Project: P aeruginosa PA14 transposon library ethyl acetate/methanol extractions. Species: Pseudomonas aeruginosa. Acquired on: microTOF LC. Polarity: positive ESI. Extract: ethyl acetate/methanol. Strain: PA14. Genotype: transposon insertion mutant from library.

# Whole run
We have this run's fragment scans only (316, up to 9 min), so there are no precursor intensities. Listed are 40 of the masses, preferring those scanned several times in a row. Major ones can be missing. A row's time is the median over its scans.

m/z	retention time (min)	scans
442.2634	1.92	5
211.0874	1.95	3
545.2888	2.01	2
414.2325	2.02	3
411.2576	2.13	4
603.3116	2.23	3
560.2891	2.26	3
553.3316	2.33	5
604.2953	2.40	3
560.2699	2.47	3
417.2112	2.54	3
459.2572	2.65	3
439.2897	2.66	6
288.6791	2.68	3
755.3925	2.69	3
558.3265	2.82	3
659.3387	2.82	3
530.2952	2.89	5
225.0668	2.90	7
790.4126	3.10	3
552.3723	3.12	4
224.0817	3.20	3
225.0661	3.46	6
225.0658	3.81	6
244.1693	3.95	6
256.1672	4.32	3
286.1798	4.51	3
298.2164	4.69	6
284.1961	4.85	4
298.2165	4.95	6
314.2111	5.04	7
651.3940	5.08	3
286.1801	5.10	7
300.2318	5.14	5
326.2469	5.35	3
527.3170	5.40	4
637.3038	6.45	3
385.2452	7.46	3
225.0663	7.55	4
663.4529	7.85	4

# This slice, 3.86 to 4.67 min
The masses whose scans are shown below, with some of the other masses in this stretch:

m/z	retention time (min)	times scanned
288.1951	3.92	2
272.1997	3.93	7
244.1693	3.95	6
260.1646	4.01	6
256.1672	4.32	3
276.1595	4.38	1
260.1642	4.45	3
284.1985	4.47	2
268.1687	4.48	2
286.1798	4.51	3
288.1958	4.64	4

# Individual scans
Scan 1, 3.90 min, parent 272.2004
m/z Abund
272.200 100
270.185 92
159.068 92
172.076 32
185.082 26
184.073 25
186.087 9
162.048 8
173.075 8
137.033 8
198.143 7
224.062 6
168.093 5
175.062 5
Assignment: Tentatively 2-Nonylquinolin-4(1h)-One, CCCCCCCCCc1cc(=O)c2ccccc2[nH]1 (C18H25NO, [M+H]+).

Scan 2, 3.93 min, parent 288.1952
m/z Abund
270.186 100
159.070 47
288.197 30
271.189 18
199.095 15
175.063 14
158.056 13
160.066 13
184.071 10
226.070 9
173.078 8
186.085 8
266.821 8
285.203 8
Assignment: Tentative composition C18H26NO2+.
Possible structures for C18H25NO2 [M+H]+ (probability):
  2-nonyl-3-hydroxy-4-quinolone, CCCCCCCCCc1[nH]c2ccccc2c(=O)c1O (0.05)
  3-[(4S,5R)-4-ethyl-5-hydroxy-3-methylhexyl]isoquinolin-7-ol, CCC(C(C)O)C(C)CCc1cc2ccc(O)cc2cn1 (0.05)
  none of these (0.90)
Peaks:
  m/z 270.186 C18H24NO+ (loss of H2O)
  m/z 288.197 precursor

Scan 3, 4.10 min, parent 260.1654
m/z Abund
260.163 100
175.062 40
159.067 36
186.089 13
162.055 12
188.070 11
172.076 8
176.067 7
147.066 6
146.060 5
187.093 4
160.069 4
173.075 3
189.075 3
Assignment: Probably not a sample metabolite as such: calcium adduct ion, CaC15H26N+.

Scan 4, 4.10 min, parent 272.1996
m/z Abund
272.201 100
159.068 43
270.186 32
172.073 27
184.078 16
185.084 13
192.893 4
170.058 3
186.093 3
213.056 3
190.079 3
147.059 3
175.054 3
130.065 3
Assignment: The ion is C18H26NO+. A better scan would help confirm this.

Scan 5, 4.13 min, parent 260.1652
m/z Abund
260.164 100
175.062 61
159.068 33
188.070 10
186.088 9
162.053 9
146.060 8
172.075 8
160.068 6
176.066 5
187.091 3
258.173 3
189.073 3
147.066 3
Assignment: Probably not a sample metabolite as such: calcium adduct ion, CaC15H26N+.

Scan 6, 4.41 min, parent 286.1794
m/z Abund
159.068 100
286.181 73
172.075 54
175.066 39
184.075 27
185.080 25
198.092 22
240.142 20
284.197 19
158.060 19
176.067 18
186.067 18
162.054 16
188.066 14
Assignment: Tentatively 1-hydroxy-2-(non-1-en-1-yl)quinolin-4-one, CCCCCCCC=Cc1cc(=O)c2ccccc2n1O (C18H23NO2, [M+H]+). Class: Quinolines and derivatives.
Possible structures for C18H23NO2 [M+H]+ (probability):
  1-hydroxy-2-(non-1-en-1-yl)quinolin-4-one, CCCCCCCC=Cc1cc(=O)c2ccccc2n1O (0.56)
  CCCCCC=CCc1c(C)c(O)c2ccccc2[n+]1[O-] (0.15)
  none of these (0.29)
Peaks:
  m/z 158.060 C10H8NO+
  m/z 162.054 C9H8NO2+
  m/z 172.075 C11H10NO+
  m/z 184.075 C12H10NO+
  m/z 198.092 C13H12NO+ (loss of C5H12O)
  m/z 286.181 precursor

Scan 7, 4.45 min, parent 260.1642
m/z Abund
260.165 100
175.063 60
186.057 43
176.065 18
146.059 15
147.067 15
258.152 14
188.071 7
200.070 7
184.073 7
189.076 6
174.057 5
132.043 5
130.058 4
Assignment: C16H22NO2+; most likely C16H21NO2 as [M+H]+. No structure assigned.
Possible structures for C16H21NO2 [M+H]+ (probability):
  2-heptyl-3-hydroxy-4(1H)-Quinolone, CCCCCCCc1nc2ccccc2c(O)c1O (0.37)
  none of these (0.63)
Peaks:
  m/z 132.043 C8H6NO+
  m/z 146.059 C9H8NO+
  m/z 188.071 C11H10NO2+ (loss of C5H12)
  m/z 260.165 precursor

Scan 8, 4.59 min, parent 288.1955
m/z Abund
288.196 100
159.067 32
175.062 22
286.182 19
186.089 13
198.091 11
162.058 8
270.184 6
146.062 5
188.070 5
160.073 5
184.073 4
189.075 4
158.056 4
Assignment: The ion is C18H26NO2+.

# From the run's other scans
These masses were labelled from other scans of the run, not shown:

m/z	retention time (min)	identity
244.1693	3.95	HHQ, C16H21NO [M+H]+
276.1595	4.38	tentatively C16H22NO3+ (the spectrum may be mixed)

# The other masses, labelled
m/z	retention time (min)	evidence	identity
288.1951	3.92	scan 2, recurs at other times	tentatively C18H26NO2+ (perhaps background, or a peak's tail)
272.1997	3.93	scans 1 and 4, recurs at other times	tentatively 2-Nonylquinolin-4(1h)-One, C18H25NO [M+H]+ (perhaps background, or a peak's tail)
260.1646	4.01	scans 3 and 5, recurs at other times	probably a calcium adduct ion (perhaps background, or a peak's tail)
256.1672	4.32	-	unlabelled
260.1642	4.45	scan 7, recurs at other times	probably C16H21NO2 [M+H]+ (perhaps background, or a peak's tail)
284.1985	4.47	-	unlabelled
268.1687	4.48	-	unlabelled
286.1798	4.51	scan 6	tentatively 1-hydroxy-2-(non-1-en-1-yl)quinolin-4-one, C18H23NO2 [M+H]+
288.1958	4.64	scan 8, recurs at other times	probably C18H26NO2+ (perhaps background, or a peak's tail)